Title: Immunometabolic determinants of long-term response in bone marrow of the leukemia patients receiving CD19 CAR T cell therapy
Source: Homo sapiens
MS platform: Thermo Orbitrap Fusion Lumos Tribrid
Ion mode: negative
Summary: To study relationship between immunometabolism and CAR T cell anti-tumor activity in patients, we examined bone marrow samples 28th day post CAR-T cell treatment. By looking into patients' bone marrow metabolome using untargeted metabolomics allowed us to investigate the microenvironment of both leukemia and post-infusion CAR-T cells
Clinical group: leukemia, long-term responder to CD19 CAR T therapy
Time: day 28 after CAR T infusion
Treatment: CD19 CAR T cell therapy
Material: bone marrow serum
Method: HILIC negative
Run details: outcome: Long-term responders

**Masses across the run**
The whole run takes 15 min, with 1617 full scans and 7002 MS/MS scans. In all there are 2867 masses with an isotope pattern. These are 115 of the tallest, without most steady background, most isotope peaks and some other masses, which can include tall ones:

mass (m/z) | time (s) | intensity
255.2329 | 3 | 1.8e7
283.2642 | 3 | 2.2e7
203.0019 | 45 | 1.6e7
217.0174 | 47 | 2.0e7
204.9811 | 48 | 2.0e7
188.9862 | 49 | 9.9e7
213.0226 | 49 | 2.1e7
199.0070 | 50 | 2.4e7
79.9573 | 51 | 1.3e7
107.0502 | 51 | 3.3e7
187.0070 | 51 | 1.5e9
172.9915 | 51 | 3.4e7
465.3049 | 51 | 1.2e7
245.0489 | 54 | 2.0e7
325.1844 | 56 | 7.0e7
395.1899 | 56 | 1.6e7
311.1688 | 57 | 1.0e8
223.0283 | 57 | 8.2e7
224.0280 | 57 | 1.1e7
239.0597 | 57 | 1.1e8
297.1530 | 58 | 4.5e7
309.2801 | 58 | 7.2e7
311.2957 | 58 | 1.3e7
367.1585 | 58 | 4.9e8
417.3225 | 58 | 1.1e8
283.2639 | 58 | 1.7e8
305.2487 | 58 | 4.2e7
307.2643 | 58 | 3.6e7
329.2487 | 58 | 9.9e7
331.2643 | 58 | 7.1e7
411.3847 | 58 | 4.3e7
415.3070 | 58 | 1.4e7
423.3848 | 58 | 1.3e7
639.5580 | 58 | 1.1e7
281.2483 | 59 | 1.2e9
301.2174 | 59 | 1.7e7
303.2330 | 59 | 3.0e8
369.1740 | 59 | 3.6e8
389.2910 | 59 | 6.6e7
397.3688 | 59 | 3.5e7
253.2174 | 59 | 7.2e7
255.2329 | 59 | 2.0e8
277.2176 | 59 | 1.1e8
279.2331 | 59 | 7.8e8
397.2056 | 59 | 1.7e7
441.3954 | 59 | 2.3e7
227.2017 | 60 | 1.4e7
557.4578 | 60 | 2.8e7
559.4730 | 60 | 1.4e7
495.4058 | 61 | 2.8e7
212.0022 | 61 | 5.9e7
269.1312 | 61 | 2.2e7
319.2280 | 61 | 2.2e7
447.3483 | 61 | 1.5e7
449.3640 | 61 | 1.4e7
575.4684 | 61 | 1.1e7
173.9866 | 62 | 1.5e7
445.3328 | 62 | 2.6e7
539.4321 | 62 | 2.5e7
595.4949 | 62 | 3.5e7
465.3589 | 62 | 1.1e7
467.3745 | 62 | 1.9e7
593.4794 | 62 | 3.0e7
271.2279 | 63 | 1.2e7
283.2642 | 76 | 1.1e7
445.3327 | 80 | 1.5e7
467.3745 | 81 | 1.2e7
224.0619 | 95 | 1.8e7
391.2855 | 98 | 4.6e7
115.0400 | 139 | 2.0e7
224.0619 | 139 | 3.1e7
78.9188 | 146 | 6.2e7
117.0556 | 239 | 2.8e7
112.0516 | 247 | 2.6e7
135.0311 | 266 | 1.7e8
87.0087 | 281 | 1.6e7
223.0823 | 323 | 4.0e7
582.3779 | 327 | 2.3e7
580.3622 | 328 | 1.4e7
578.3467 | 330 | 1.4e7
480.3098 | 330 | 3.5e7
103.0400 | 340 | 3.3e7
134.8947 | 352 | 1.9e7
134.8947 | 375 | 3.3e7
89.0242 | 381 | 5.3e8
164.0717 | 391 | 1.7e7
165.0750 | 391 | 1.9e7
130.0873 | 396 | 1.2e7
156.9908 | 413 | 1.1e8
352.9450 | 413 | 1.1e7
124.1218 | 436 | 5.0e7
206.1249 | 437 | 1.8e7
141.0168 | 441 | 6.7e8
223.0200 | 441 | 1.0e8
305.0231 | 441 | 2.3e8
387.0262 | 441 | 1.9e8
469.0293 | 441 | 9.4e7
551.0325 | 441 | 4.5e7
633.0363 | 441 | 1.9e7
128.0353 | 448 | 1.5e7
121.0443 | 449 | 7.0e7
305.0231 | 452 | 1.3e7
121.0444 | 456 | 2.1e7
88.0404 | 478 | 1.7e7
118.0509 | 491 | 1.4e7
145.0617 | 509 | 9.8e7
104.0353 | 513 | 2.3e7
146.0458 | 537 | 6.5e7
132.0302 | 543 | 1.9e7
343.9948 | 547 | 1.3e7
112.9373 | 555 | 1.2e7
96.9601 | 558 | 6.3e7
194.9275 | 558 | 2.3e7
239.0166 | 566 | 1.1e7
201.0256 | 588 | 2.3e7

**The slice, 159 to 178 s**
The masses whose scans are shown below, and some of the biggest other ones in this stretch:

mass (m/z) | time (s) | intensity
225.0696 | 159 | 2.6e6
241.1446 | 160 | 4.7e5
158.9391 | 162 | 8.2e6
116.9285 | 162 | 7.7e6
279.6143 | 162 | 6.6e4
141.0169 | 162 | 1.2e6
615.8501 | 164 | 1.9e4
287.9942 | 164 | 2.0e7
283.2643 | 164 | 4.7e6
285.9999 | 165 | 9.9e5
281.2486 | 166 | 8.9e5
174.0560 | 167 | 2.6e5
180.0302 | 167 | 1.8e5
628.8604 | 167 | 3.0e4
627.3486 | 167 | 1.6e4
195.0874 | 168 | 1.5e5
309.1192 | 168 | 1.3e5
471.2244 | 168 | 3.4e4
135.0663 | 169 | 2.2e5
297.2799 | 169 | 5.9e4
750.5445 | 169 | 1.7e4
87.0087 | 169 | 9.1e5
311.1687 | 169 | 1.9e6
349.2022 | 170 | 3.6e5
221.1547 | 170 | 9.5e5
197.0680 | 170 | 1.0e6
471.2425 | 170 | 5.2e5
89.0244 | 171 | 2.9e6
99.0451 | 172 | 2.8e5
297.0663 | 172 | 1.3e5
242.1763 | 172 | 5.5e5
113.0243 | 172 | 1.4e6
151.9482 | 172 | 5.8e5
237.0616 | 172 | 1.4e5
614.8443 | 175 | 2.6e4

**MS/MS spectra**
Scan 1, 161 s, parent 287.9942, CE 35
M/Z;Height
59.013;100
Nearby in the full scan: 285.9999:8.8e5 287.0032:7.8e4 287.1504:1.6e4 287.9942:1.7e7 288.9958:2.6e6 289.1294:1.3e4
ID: By mass alone: 59.013 C2H3O2-. Ranked ion formulas (unconfirmed): C8H8N3O5P2- 0.44. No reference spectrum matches.

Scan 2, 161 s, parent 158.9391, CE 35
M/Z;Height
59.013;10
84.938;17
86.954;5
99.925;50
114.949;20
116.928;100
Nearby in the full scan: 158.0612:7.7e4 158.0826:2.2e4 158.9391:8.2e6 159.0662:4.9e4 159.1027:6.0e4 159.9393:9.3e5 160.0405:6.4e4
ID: Likely inorganic or metal-containing ion.

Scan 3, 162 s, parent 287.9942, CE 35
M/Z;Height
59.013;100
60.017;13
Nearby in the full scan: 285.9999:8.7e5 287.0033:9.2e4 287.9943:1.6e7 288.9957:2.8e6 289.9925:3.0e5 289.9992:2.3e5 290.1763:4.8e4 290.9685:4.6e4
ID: By mass alone: 59.013 C2H3O2-. Ranked ion formulas (unconfirmed): C8H8N3O5P2- 0.15. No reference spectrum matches.

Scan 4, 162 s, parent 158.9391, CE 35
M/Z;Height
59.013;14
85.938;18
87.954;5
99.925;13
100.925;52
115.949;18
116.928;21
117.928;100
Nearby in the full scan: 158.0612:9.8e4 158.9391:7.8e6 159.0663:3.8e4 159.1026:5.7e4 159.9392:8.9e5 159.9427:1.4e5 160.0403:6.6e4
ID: Likely inorganic or metal-containing ion.

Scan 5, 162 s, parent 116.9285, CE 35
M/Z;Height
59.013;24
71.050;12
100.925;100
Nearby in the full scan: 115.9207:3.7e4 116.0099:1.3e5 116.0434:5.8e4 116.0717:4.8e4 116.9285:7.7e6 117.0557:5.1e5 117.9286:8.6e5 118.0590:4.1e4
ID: No formula scored well. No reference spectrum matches.

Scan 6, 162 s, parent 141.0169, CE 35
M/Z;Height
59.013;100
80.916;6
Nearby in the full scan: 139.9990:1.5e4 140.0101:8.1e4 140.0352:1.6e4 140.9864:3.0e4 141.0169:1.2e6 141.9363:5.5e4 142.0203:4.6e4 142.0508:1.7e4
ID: Ion formula probably C4H6NaO4-. Another ion of the same compound would help confirm this.
Peaks:
59.013 C2H3O2- loss of C2H3NaO2

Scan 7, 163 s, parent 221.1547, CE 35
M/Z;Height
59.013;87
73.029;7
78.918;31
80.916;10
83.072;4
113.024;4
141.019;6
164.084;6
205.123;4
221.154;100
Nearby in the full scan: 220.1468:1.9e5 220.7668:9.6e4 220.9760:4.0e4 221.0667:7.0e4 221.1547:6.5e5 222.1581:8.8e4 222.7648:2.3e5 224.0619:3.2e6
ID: Likely formula C14H22O2 ([M-H]-, ion C14H21O2-). This scan alone may not settle the call.
Peaks:
59.013 C2H3O2-
73.029 C3H5O2-
205.123 C13H17O2- loss of CH4
221.154 C14H21O2- precursor
Structure candidates for C14H22O2 [M-H]-, most likely first:
0.25 Rishitin, C=C(C)C1CCC2=C(C1)C(C)C(O)C(O)C2
0.75 other

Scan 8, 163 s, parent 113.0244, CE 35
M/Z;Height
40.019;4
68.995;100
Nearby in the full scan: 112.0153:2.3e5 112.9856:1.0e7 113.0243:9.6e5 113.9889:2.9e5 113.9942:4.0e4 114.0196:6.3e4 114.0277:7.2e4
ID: Likely formula C5H6O3 ([M-H]-, ion C5H5O3-). Much of the strong signal is not assigned to this ion. The spectrum may be mixed.

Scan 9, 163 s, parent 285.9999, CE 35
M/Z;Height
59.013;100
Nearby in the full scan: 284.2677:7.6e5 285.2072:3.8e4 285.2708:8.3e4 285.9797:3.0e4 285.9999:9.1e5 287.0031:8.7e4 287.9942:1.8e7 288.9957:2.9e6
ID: By mass alone: 59.013 C2H3O2-. Ranked ion formulas (unconfirmed): C7H10Cl2N3O5- 0.09. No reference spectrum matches.

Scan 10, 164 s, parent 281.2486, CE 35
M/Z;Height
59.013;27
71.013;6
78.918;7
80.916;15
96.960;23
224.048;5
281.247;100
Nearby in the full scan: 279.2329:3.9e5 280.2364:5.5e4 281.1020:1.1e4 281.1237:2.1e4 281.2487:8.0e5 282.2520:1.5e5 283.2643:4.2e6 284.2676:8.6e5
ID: Ion formula probably C18H33O2-.

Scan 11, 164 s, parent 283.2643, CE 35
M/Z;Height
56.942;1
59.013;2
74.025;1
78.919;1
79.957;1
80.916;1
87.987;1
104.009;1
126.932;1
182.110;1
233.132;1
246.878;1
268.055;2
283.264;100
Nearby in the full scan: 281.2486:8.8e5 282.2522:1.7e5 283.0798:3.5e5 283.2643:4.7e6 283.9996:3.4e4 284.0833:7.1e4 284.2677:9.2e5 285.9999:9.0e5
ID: Ion formula probably C18H35O2-.

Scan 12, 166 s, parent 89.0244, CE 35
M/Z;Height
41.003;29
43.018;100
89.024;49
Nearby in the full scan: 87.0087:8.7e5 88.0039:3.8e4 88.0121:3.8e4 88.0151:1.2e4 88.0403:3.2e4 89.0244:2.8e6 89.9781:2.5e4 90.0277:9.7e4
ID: Composition C3H5O3-; not identified further.
Peaks:
41.003 C2HO- loss of CH4O2
43.018 C2H3O- loss of CH2O2
89.024 C3H5O3- precursor

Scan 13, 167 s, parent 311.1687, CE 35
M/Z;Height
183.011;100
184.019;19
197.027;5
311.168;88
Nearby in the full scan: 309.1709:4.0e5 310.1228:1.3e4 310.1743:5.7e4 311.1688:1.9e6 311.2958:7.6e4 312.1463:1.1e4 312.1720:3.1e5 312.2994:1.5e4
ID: Likely formula C17H28O3S ([M-H]-, ion C17H27O3S-). Class: Benzene and substituted derivatives.
Peaks:
183.011 C8H7O3S-
184.019 C8H8O3S-•
197.027 C9H9O3S-
311.168 C17H27O3S- precursor
Structure candidates for C17H28O3S [M-H]-, most likely first:
0.13 4-undecan-3-ylbenzenesulfonic acid, CCCCCCCCC(CC)c1ccc(S(=O)(=O)O)cc1
0.11 4-undecan-6-ylbenzenesulfonic acid, CCCCCC(CCCCC)c1ccc(S(=O)(=O)O)cc1
0.07 C11-LAS, CCCCCCC(CCCC)c1ccc(S(=O)(=O)O)cc1
0.07 4-undecan-2-ylbenzenesulfonic acid, CCCCCCCCCC(C)c1ccc(S(=O)(=O)O)cc1
0.62 other

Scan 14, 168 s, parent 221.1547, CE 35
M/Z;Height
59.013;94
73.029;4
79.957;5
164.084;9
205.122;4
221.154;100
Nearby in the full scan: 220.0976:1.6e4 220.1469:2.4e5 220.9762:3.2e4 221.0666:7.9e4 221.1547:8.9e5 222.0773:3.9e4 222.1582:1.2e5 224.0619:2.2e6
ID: Likely formula C14H22O2 ([M-H]-, ion C14H21O2-). Class: Benzene and substituted derivatives.
Peaks:
59.013 C2H3O2-
73.029 C3H5O2-
205.122 C13H17O2- loss of CH4
221.154 C14H21O2- precursor
Structure candidates for C14H22O2 [M-H]-, most likely first:
0.33 2,5-Di-tert-butylhydroquinone, CC(C)(C)c1cc(O)c(C(C)(C)C)cc1O
0.14 2,6-Di-tert-butylhydroquinone, CC(C)(C)c1cc(O)cc(C(C)(C)C)c1O
0.53 other

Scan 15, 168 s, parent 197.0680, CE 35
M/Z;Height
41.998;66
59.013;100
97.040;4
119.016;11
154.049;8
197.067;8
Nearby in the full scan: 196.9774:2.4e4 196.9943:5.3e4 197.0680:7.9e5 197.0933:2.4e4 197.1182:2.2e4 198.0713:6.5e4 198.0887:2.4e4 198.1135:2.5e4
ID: Likely formula C7H10N4O3 ([M-H]-, ion C7H9N4O3-).
Peaks:
41.998 CNO-
59.013 C2H3O2-
97.040 C4H5N2O-
197.067 C7H9N4O3- precursor

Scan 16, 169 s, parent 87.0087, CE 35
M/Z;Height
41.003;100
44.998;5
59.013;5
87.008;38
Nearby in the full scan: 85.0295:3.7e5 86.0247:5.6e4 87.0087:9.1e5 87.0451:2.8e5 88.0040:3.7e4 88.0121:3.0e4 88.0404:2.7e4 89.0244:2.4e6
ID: Composition C3H3O3-; not identified further.
Peaks:
41.003 C2HO- loss of CH2O2
44.998 CHO2- loss of C2H2O
59.013 C2H3O2- loss of CO
87.008 C3H3O3- precursor

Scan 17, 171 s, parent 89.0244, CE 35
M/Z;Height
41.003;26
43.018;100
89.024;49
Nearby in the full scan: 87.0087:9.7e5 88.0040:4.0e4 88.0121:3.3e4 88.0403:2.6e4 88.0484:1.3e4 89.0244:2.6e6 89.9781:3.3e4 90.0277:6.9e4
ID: Composition C3H5O3-; not identified further.
Peaks:
41.003 C2HO- loss of CH4O2
43.018 C2H3O- loss of CH2O2
89.024 C3H5O3- precursor

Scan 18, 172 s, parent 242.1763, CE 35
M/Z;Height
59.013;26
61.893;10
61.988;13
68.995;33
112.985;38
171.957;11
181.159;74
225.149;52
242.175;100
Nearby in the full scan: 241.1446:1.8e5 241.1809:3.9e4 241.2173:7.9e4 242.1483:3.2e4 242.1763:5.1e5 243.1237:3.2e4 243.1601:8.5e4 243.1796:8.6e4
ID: Composition C13H24NO3-; not identified further. Class: Fatty Acyls.
Peaks:
59.013 C2H3O2-
181.159 C12H21O- loss of CH3NO2
225.149 C13H21O3- loss of NH3
242.175 C13H24NO3- precursor

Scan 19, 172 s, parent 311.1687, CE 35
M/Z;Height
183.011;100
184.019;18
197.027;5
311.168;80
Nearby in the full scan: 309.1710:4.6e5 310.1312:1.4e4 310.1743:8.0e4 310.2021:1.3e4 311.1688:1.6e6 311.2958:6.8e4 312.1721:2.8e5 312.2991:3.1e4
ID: Likely formula C17H28O3S ([M-H]-, ion C17H27O3S-). Class: Benzene and substituted derivatives.
Peaks:
183.011 C8H7O3S-
184.019 C8H8O3S-•
197.027 C9H9O3S-
311.168 C17H27O3S- precursor
Structure candidates for C17H28O3S [M-H]-, most likely first:
0.13 4-undecan-3-ylbenzenesulfonic acid, CCCCCCCCC(CC)c1ccc(S(=O)(=O)O)cc1
0.11 4-undecan-6-ylbenzenesulfonic acid, CCCCCC(CCCCC)c1ccc(S(=O)(=O)O)cc1
0.07 C11-LAS, CCCCCCC(CCCC)c1ccc(S(=O)(=O)O)cc1
0.07 4-undecan-2-ylbenzenesulfonic acid, CCCCCCCCCC(C)c1ccc(S(=O)(=O)O)cc1
0.62 other

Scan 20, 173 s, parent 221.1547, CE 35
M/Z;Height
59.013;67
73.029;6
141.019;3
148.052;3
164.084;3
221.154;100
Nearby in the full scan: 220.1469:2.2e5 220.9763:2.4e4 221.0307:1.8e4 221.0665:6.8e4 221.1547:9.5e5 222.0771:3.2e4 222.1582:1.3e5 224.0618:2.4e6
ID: Likely formula C14H22O2 ([M-H]-, ion C14H21O2-). Class: Benzene and substituted derivatives.
Peaks:
59.013 C2H3O2-
73.029 C3H5O2-
221.154 C14H21O2- precursor
Structure candidates for C14H22O2 [M-H]-, most likely first:
0.33 2,5-Di-tert-butylhydroquinone, CC(C)(C)c1cc(O)c(C(C)(C)C)cc1O
0.14 2,6-Di-tert-butylhydroquinone, CC(C)(C)c1cc(O)cc(C(C)(C)C)c1O
0.53 other

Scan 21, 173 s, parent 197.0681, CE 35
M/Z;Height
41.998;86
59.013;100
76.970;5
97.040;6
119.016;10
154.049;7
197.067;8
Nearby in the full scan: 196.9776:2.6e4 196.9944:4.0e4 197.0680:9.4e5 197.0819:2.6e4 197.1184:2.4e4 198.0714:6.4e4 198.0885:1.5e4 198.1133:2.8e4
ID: Likely formula C7H10N4O3 ([M-H]-, ion C7H9N4O3-).
Peaks:
41.998 CNO-
59.013 C2H3O2-
97.040 C4H5N2O-
197.067 C7H9N4O3- precursor

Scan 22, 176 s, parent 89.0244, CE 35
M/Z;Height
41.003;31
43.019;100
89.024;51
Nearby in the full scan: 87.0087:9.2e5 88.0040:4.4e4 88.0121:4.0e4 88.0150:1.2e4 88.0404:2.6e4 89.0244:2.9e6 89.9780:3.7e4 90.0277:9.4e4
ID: Composition C3H5O3-; not identified further.
Peaks:
41.003 C2HO- loss of CH4O2
43.019 C2H3O- loss of CH2O2
89.024 C3H5O3- precursor

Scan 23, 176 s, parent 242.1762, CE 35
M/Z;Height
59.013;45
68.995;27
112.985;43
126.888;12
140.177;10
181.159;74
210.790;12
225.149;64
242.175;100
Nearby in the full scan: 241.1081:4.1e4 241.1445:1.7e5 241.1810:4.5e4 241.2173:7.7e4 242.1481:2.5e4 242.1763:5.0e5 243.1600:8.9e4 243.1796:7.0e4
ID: Likely formula C13H25NO3 ([M-H]-, ion C13H24NO3-).
Peaks:
59.013 C2H3O2-
181.159 C12H21O- loss of CH3NO2
225.149 C13H21O3- loss of NH3
242.175 C13H24NO3- precursor
Structure candidates for C13H25NO3 [M-H]-, most likely first:
0.18 13-amino-13-oxotridecanoic acid, NC(=O)CCCCCCCCCCCC(=O)O (in silico)
0.82 other

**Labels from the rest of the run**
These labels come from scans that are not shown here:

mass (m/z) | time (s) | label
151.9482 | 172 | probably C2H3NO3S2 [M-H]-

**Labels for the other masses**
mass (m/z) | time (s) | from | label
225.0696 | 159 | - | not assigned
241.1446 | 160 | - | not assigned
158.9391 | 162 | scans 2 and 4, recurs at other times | probably an inorganic or metal-containing ion (perhaps background, or a peak's tail)
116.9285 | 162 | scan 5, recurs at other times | not assigned (perhaps background, or a peak's tail)
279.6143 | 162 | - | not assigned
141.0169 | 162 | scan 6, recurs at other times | tentatively C4H6NaO4- (perhaps background, or a peak's tail)
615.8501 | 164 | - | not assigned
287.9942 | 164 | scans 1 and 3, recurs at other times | not assigned (perhaps background, or a peak's tail)
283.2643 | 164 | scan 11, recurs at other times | tentatively C18H35O2- (perhaps background, or a peak's tail)
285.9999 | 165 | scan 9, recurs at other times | not assigned (perhaps background, or a peak's tail)
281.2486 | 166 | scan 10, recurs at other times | tentatively C18H33O2- (perhaps background, or a peak's tail)
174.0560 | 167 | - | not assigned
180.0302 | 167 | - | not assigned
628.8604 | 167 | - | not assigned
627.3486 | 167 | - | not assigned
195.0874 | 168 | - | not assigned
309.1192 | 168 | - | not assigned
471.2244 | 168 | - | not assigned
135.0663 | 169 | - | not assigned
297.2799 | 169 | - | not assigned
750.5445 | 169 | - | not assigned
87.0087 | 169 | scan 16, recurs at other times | C3H3O3- (perhaps background, or a peak's tail)
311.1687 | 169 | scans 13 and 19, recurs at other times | probably C17H28O3S [M-H]- (perhaps background, or a peak's tail)
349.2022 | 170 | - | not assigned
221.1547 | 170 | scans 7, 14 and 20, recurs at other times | probably C14H22O2 [M-H]- (perhaps background, or a peak's tail)
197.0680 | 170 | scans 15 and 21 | probably C7H10N4O3 [M-H]-
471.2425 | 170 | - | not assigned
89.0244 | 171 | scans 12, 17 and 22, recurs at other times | C3H5O3- (perhaps background, or a peak's tail)
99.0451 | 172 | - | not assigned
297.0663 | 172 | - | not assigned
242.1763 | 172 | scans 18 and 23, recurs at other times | probably C13H25NO3 [M-H]- (perhaps background, or a peak's tail)
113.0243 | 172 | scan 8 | probably C5H6O3 [M-H]- (the spectrum may be mixed)
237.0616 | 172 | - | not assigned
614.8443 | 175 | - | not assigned